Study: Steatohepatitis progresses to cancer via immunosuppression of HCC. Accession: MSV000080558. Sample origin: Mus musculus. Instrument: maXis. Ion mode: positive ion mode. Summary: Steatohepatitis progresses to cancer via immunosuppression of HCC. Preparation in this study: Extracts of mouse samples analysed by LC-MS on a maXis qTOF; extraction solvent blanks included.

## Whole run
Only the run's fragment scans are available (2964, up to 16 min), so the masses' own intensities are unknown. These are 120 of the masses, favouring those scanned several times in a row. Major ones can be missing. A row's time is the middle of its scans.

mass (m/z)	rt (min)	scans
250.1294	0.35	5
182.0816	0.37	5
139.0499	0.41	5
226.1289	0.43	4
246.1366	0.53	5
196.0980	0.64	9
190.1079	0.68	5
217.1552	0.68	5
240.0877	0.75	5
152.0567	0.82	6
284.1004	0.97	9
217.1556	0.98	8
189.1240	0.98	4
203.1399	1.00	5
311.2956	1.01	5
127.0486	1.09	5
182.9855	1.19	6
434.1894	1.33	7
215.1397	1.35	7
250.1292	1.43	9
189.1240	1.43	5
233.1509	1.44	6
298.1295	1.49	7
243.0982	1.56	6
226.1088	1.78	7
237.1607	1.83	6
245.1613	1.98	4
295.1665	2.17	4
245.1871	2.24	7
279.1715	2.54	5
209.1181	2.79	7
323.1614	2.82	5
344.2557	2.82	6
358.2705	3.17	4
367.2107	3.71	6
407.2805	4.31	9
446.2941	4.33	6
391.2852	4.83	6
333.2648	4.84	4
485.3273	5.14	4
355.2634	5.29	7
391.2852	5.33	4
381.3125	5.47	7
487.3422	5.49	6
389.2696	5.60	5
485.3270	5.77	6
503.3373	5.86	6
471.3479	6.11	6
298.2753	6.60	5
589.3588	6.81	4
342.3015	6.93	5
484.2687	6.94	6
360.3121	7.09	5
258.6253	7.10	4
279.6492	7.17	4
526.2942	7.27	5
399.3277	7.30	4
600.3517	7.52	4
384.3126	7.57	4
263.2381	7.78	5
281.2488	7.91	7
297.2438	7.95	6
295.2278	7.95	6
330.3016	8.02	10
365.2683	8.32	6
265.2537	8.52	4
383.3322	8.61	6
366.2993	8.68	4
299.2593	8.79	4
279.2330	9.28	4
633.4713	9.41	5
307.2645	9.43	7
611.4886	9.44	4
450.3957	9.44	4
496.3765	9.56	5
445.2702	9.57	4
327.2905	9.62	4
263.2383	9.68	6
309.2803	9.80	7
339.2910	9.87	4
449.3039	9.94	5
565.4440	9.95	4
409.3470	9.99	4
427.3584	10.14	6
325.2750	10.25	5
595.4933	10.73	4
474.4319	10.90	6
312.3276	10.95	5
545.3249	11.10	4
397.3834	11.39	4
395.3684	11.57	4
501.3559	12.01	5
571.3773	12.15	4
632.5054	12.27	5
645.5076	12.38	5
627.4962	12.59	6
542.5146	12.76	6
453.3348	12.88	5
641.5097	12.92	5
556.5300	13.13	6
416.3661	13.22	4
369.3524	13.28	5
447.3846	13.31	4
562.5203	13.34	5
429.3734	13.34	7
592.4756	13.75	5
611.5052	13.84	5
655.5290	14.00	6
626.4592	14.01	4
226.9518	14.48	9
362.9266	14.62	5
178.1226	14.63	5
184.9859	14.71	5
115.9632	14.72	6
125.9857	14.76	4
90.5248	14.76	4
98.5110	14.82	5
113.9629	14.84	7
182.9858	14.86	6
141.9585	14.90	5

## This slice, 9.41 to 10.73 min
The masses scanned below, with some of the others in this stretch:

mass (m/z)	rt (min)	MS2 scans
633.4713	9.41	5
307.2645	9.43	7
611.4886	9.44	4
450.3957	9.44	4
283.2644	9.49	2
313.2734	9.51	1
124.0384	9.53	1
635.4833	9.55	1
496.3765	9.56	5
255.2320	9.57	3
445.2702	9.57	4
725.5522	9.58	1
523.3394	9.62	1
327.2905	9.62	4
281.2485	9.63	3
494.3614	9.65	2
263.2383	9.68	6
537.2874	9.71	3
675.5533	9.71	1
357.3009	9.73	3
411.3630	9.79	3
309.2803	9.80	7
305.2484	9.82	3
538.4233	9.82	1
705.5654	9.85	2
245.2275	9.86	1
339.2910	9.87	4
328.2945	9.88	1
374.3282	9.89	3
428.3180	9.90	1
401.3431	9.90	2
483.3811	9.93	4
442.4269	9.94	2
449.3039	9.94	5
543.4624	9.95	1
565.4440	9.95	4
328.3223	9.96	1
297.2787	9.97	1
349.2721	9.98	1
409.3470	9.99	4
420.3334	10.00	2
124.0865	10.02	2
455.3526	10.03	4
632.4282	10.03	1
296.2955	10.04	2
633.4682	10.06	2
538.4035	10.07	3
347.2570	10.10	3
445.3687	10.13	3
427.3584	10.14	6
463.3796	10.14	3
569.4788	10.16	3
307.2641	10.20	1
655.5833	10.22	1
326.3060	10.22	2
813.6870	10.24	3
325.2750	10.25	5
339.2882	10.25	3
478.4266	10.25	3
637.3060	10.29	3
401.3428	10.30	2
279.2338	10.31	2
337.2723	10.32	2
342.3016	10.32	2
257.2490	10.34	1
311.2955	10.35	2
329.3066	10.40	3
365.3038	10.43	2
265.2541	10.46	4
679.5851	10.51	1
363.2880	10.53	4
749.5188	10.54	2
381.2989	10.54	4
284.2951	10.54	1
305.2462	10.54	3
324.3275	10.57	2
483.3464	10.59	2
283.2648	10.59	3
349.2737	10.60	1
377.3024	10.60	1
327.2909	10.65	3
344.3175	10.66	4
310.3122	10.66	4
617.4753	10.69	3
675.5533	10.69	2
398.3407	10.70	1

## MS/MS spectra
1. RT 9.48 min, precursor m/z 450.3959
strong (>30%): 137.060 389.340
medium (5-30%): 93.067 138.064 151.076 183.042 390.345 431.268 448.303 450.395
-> Ion formula C28H52NO3+; adduct and structure open.
Annotated peaks:
137.060 C8H9O2+
151.076 C9H11O2+
389.340 C26H45O2+
450.395 C28H52NO3+ precursor

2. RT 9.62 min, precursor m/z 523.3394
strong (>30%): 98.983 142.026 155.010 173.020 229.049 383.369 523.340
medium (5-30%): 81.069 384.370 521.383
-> Unknown.

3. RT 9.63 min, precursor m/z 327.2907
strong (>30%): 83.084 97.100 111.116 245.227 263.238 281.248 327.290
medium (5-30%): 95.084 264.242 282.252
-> Ion formula C20H39O3+; adduct and structure open.
Annotated peaks:
111.116 C8H15+
245.227 C18H29+
263.238 C18H31O+
281.248 C18H33O2+
327.290 C20H39O3+ precursor

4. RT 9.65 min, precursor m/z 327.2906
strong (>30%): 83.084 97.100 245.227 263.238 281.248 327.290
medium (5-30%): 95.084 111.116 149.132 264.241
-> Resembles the [M+H]+ spectrum of FA 18:2 ethyl ester (m/z 309.2788); the precursor differs by +H2O. (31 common, 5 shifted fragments) That gives C20H39O3+. Most simply water added: a hydrated form, or a less dehydrated ion of the same compound, position undetermined. The formula is firmer than the structure.
Annotated peaks:
111.116 C8H15+
149.132 C11H17+
245.227 C18H29+
263.238 C18H31O+
281.248 C18H33O2+
327.290 C20H39O3+ precursor

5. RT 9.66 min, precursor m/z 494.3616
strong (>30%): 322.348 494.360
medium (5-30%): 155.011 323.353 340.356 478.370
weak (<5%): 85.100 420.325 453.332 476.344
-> [M+H]+ of C25H52NO6P. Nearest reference: LPE O-20:1; the fit is partial. Double-bond position and branching are not determined.
Annotated peaks:
155.011 C3H8O5P+
322.348 C22H44N+
340.356 C22H46NO+
420.325 C22H47NO4P+
494.360 C25H53NO6P+ precursor

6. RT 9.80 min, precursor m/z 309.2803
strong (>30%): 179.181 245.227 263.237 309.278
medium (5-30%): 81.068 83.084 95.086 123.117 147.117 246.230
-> Likely formula C20H36O2 ([M+H]+, ion C20H37O2+). Class: Fatty Acyls.
Annotated peaks:
95.086 C7H11+
123.117 C9H15+
147.117 C11H15+
245.227 C18H29+
263.237 C18H31O+
309.278 C20H37O2+ precursor

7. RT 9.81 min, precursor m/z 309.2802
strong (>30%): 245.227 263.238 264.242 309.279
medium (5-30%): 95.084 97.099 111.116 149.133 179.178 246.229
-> Likely formula C20H36O2 ([M+H]+, ion C20H37O2+).
Annotated peaks:
111.116 C8H15+
149.133 C11H17+
245.227 C18H29+
263.238 C18H31O+
309.279 C20H37O2+ precursor

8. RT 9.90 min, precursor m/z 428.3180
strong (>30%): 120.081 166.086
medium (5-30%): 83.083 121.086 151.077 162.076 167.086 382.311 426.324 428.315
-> [M+H]+ of C27H41NO3. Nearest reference: FA 18:2 amide of phenylalanine; the fit is partial.
Annotated peaks:
120.081 C8H10N+
166.086 C9H12NO2+
167.086 C13H11+
382.311 C26H40NO+
428.315 C27H42NO3+ precursor

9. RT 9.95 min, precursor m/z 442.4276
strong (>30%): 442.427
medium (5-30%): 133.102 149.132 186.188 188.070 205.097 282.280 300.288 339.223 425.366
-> Tentative composition C27H56NO3+. This scan alone may not settle the call.

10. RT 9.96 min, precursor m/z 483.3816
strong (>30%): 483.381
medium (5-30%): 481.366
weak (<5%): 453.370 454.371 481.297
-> Tentative composition C30H52NaO3+. This scan alone may not settle the call.

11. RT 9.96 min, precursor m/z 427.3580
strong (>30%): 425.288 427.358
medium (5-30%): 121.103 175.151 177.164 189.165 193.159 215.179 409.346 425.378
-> Likely formula C29H46O2 ([M+H]+, ion C29H47O2+).

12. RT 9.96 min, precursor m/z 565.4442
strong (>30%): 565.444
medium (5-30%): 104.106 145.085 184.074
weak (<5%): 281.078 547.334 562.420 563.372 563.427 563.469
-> A weak lead: LPC O-22:1, C30H62NO6P, [M+H]+. What was isolated is the M+1 isotope of that ion.

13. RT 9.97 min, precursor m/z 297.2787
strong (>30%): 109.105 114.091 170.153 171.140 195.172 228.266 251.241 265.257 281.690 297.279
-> Tentative composition C19H37O2+. This scan alone may not settle the call.

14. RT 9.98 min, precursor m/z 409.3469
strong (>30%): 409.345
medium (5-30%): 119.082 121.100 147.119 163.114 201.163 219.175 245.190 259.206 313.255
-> Tentative composition C29H45O+.

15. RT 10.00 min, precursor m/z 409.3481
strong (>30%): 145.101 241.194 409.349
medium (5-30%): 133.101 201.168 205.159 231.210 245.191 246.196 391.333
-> Tentative composition C29H45O+.

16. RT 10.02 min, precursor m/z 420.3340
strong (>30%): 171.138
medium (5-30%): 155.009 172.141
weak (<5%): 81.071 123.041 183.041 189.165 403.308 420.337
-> Tentative composition C22H46NO6+. This scan alone may not settle the call.
Annotated peaks:
171.138 C10H19O2+
420.337 C22H46NO6+ precursor

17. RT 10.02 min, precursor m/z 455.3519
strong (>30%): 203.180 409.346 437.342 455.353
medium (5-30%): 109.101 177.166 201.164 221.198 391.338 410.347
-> Ion formula C30H47O3+; adduct and structure open. Class: Prenol lipids.
Structure candidates, most likely first:
Hederagenin, CC1(C)CCC2(C(=O)O)CCC3(C)C(=CCC4C5(C)CCC(O)C(C)(CO)C5CCC43C)C2C1 as [M+H-H2O]+ (0.25)
Corosolic acid, CC1CCC2(C(=O)O)CCC3(C)C(=CCC4C5(C)CC(O)C(O)C(C)(C)C5CCC43C)C2C1C as [M+H-H2O]+ (0.09)
oleanonic acid, CC1(C)CCC2(C(=O)O)CCC3(C)C(=CCC4C5(C)CCC(=O)C(C)(C)C5CCC43C)C2C1 as [M+H]+ (0.07)
not listed (0.59)
Annotated peaks:
109.101 C8H13+
201.164 C15H21+
203.180 C15H23+
391.338 C29H43+
409.346 C29H45O+
437.342 C30H45O2+
455.353 C30H47O3+ precursor

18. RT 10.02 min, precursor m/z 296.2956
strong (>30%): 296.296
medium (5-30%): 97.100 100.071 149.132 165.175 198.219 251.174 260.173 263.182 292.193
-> Unassigned.

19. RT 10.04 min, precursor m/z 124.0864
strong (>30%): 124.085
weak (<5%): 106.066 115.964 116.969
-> Likely inorganic or metal-containing ion. This scan alone may not settle the call.

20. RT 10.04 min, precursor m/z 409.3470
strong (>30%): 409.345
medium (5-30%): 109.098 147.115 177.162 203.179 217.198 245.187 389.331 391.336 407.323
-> Tentative composition C29H45O+. Some main peaks are unassigned, so the spectrum may be mixed.

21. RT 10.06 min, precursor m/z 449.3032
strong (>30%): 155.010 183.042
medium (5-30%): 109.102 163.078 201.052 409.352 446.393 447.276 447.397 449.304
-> Tentative composition C23H46O6P+. This scan alone may not settle the call.
Structure candidates for C23H45O6P [M+H]+, most likely first:
CCCCCCCCC=CCCCCCCCC1OCC(COP(=O)(OC)OC)O1 (0.22)
not listed (0.78)
Annotated peaks:
109.102 C8H13+
155.010 C3H8O5P+
183.042 C5H12O5P+
201.052 C5H14O6P+
449.304 C23H46O6P+ precursor

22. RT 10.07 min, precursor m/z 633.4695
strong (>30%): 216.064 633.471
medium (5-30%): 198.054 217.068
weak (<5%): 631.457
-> Tentative composition C36H66NaO7+. Another ion of the same compound would help confirm this.

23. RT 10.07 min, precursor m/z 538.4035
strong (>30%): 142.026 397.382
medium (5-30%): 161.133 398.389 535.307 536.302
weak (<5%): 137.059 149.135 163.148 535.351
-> Likely formula C31H56NO4P ([M+H]+, ion C31H57NO4P+).
Annotated peaks:
142.026 C2H9NO4P+
161.133 C12H17+
397.382 C29H49+

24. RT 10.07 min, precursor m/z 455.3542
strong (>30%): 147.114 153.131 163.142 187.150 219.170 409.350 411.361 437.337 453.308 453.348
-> Tentative composition C30H47O3+.

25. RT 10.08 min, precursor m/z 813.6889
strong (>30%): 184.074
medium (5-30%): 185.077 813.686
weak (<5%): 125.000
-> [M+H]+ of SM 42:2;O2, C47H93N2O6P (rule-based lipid annotation). Sum composition; the individual chains are not resolved.
Annotated peaks:
184.074 C5H15NO4P+
813.686 C47H94N2O6P+ precursor

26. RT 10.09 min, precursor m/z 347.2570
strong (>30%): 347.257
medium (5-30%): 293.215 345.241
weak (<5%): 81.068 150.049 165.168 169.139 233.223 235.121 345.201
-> Tentative composition C20H36NaO3+. This scan alone may not settle the call.

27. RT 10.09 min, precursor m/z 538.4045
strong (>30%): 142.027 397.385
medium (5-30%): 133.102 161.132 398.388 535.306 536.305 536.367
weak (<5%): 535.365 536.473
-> Tentatively CCC(CCC(C)C1CCC2C3CC=C4CC(OP(=O)(O)OCCN)CCC4(C)C3CCC12C)C(C)C or a related isomer (C31H56NO4P, [M+H]+). This scan alone may not settle the call.
Structure candidates, most likely first:
CCC(CCC(C)C1CCC2C3CC=C4CC(OP(=O)(O)OCCN)CCC4(C)C3CCC12C)C(C)C as [M+H]+ (0.12)
C=COP(=O)(OCC)OC1CCC2(C)C(=CCC3C2CCC2(C)C(C(C)CCCC(C)C)CCC32)C1 as [M+NH4]+ (0.04)
not listed (0.84)
Annotated peaks:
133.102 C10H13+
142.027 C2H9NO4P+
161.132 C12H17+

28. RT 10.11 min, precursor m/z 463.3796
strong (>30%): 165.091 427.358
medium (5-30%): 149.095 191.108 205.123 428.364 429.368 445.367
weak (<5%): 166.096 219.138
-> Ion formula C29H51O4+; adduct and structure open.
Annotated peaks:
149.095 C10H13O+
165.091 C10H13O2+
205.123 C13H17O2+
219.138 C14H19O2+
427.358 C29H47O2+
445.367 C29H49O3+

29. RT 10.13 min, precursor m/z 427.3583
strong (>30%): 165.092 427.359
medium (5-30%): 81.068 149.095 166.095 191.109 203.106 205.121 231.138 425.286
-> Likely formula C29H46O2 ([M+H]+, ion C29H47O2+).

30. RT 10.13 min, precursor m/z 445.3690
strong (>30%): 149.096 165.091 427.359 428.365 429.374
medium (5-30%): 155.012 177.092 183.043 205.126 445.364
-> Ion formula C29H49O3+; adduct and structure open. This scan alone may not settle the call.

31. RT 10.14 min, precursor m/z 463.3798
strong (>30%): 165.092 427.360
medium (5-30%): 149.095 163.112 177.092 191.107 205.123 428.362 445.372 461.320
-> Ion formula C29H51O4+; adduct and structure open. This scan alone may not settle the call.

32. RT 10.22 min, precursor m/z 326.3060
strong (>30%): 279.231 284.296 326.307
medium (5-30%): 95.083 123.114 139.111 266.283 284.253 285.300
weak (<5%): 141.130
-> Ion formula C20H40NO2+; adduct and structure open.
Annotated peaks:
139.111 C9H15O+
266.283 C18H36N+
284.296 C18H38NO+
326.307 C20H40NO2+ precursor

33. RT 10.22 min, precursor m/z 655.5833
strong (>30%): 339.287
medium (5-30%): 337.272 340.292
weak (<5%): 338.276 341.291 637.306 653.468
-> Ion formula C38H80NaO6+; adduct and structure open.
Annotated peaks:
339.287 C19H40NaO3+

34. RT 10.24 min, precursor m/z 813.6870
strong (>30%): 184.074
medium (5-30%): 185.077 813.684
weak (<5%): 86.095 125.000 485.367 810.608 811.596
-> Lipid: SM 42:2;O2 (C47H93N2O6P, [M+H]+).
Annotated peaks:
184.074 C5H15NO4P+
813.684 C47H94N2O6P+ precursor

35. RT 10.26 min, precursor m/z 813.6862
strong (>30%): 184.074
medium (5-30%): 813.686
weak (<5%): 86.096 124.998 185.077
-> SM 42:2;O2, C47H93N2O6P, [M+H]+; sphingomyelin by its class-specific fragments.

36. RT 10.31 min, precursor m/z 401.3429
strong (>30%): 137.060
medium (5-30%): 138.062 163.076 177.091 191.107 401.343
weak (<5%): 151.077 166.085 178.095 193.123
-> Ion formula C27H45O2+; adduct and structure open. Class: Prenol lipids.
Annotated peaks:
137.060 C8H9O2+
163.076 C10H11O2+
177.091 C11H13O2+
191.107 C12H15O2+
401.343 C27H45O2+ precursor

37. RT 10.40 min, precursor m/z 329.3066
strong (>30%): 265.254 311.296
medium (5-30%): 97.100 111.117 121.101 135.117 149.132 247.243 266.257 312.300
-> Likely formula C20H40O3 ([M+H]+, ion C20H41O3+).
Structure candidates for C20H40O3 [M+H]+, most likely first:
ethyl 12-hydroxyoctadecanoate, CCCCCCC(O)CCCCCCCCCCC(=O)OCC (0.09)
ethyl 10-hydroxyoctadecanoate, CCCCCCCCC(O)CCCCCCCCC(=O)OCC (0.07)
ethyl 9-hydroxyoctadecanoate, CCCCCCCCCC(O)CCCCCCCC(=O)OCC (0.06)
not listed (0.78)
Annotated peaks:
111.117 C8H15+
121.101 C9H13+
135.117 C10H15+
149.132 C11H17+
247.243 C18H31+
265.254 C18H33O+
311.296 C20H39O2+

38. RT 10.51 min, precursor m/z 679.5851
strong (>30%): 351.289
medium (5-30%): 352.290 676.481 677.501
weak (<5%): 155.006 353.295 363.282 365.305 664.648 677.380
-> Ion formula C40H80NaO6+; adduct and structure open. Class: Fatty Acyls.

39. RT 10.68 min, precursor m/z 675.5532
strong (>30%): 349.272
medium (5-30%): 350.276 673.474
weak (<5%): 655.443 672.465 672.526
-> Likely formula C20H38O3 ([2M+Na]+, ion C40H76NaO6+). Another ion of the same compound would help confirm this.
Annotated peaks:
349.272 C20H38NaO3+

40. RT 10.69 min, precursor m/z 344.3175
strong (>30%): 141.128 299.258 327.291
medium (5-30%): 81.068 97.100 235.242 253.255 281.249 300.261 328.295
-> Likely formula C20H38O3 ([M+NH4]+, ion C20H42NO3+).
Structure candidates for C20H38O3 [M+NH4]+, most likely first:
ethyl 10-oxooctadecanoate, CCCCCCCCC(=O)CCCCCCCCC(=O)OCC (0.15)
not listed (0.85)
Annotated peaks:
97.100 C7H13+
141.128 C9H17O+
235.242 C17H31+
281.249 C18H33O2+
299.258 C18H35O3+
327.291 C20H39O3+

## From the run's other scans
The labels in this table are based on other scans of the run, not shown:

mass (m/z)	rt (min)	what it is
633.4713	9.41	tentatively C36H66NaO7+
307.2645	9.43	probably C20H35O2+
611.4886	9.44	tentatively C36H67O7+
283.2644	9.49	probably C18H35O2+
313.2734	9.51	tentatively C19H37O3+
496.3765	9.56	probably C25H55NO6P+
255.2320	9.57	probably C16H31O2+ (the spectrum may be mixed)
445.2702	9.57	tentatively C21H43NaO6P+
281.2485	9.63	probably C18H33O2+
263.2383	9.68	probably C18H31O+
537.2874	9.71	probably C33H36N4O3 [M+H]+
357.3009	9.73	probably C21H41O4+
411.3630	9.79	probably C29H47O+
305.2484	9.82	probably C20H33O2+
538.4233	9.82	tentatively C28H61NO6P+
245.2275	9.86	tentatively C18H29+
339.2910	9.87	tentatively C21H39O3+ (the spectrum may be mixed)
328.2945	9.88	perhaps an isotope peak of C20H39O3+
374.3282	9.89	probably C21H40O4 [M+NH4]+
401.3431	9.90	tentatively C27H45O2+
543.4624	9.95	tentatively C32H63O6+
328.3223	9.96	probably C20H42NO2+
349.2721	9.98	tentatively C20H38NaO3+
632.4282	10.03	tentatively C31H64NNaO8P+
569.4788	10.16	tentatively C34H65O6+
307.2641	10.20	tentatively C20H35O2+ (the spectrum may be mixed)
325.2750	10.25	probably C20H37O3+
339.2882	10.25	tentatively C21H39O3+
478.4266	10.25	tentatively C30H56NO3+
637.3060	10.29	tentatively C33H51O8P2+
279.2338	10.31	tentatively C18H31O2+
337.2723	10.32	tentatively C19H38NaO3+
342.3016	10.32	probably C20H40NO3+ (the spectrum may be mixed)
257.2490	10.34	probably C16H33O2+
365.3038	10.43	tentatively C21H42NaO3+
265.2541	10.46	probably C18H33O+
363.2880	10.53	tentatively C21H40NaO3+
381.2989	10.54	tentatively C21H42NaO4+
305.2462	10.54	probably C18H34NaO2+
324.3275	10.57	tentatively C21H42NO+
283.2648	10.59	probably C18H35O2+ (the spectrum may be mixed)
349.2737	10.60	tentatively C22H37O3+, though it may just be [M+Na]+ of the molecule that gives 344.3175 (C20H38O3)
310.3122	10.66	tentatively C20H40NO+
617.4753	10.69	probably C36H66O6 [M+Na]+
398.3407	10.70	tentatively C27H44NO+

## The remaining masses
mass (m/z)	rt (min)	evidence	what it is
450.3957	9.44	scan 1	C28H52NO3+
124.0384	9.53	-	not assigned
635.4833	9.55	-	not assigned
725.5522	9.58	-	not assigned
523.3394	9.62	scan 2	not assigned
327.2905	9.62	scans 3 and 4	C20H39O3+
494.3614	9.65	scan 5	tentatively LPE O-20:1 or an isomer, C25H52NO6P [M+H]+
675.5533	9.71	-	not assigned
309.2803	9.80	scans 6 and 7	probably C20H36O2 [M+H]+
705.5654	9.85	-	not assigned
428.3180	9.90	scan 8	tentatively FA 18:2 amide of phenylalanine or an isomer, C27H41NO3 [M+H]+
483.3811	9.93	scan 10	tentatively C30H52NaO3+
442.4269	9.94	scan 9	tentatively C27H56NO3+
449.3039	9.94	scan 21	tentatively C23H46O6P+
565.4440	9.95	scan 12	perhaps an isotope peak of C30H63NO6P+
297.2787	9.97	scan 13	tentatively C19H37O2+
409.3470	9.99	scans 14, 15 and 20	tentatively C29H45O+
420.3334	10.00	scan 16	tentatively C22H46NO6+
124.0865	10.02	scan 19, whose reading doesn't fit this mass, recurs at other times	not assigned (perhaps background, or a peak's tail)
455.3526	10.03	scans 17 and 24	C30H47O3+
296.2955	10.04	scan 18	not assigned
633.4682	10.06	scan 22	tentatively C36H66NaO7+
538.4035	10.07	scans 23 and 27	tentatively CCC(CCC(C)C1CCC2C3CC=C4CC(OP(=O)(O)OCCN)CCC4(C)C3CCC12C)C(C)C or an isomer, C31H56NO4P [M+H]+
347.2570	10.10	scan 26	tentatively C20H36NaO3+
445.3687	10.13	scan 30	probably C29H49O3+
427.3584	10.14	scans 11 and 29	probably C29H46O2 [M+H]+
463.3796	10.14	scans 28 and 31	C29H51O4+
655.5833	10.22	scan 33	C38H80NaO6+
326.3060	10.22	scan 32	C20H40NO2+
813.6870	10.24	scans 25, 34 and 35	SM 42:2;O2, C47H93N2O6P [M+H]+
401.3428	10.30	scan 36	C27H45O2+
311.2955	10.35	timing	probably [M+H-H2O]+ of the molecule that gives 329.3066 (C20H40O3)
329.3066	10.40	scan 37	probably C20H40O3 [M+H]+
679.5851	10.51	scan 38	C40H80NaO6+
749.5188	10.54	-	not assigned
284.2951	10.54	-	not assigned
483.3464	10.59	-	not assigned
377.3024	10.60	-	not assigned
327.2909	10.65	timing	probably [M+H]+ of the molecule that gives 344.3175 (C20H38O3)
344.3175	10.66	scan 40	probably C20H38O3 [M+NH4]+
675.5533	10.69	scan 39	probably C20H38O3 [2M+Na]+

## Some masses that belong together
- At 10.40 min, 2 masses probably come from one molecule, C20H40O3: 329.3066 [M+H]+ and 311.2955 [M+H-H2O]+.
- At 10.66 min, 2 masses probably come from one molecule, C20H38O3: 344.3175 [M+NH4]+ and 327.2909 [M+H]+.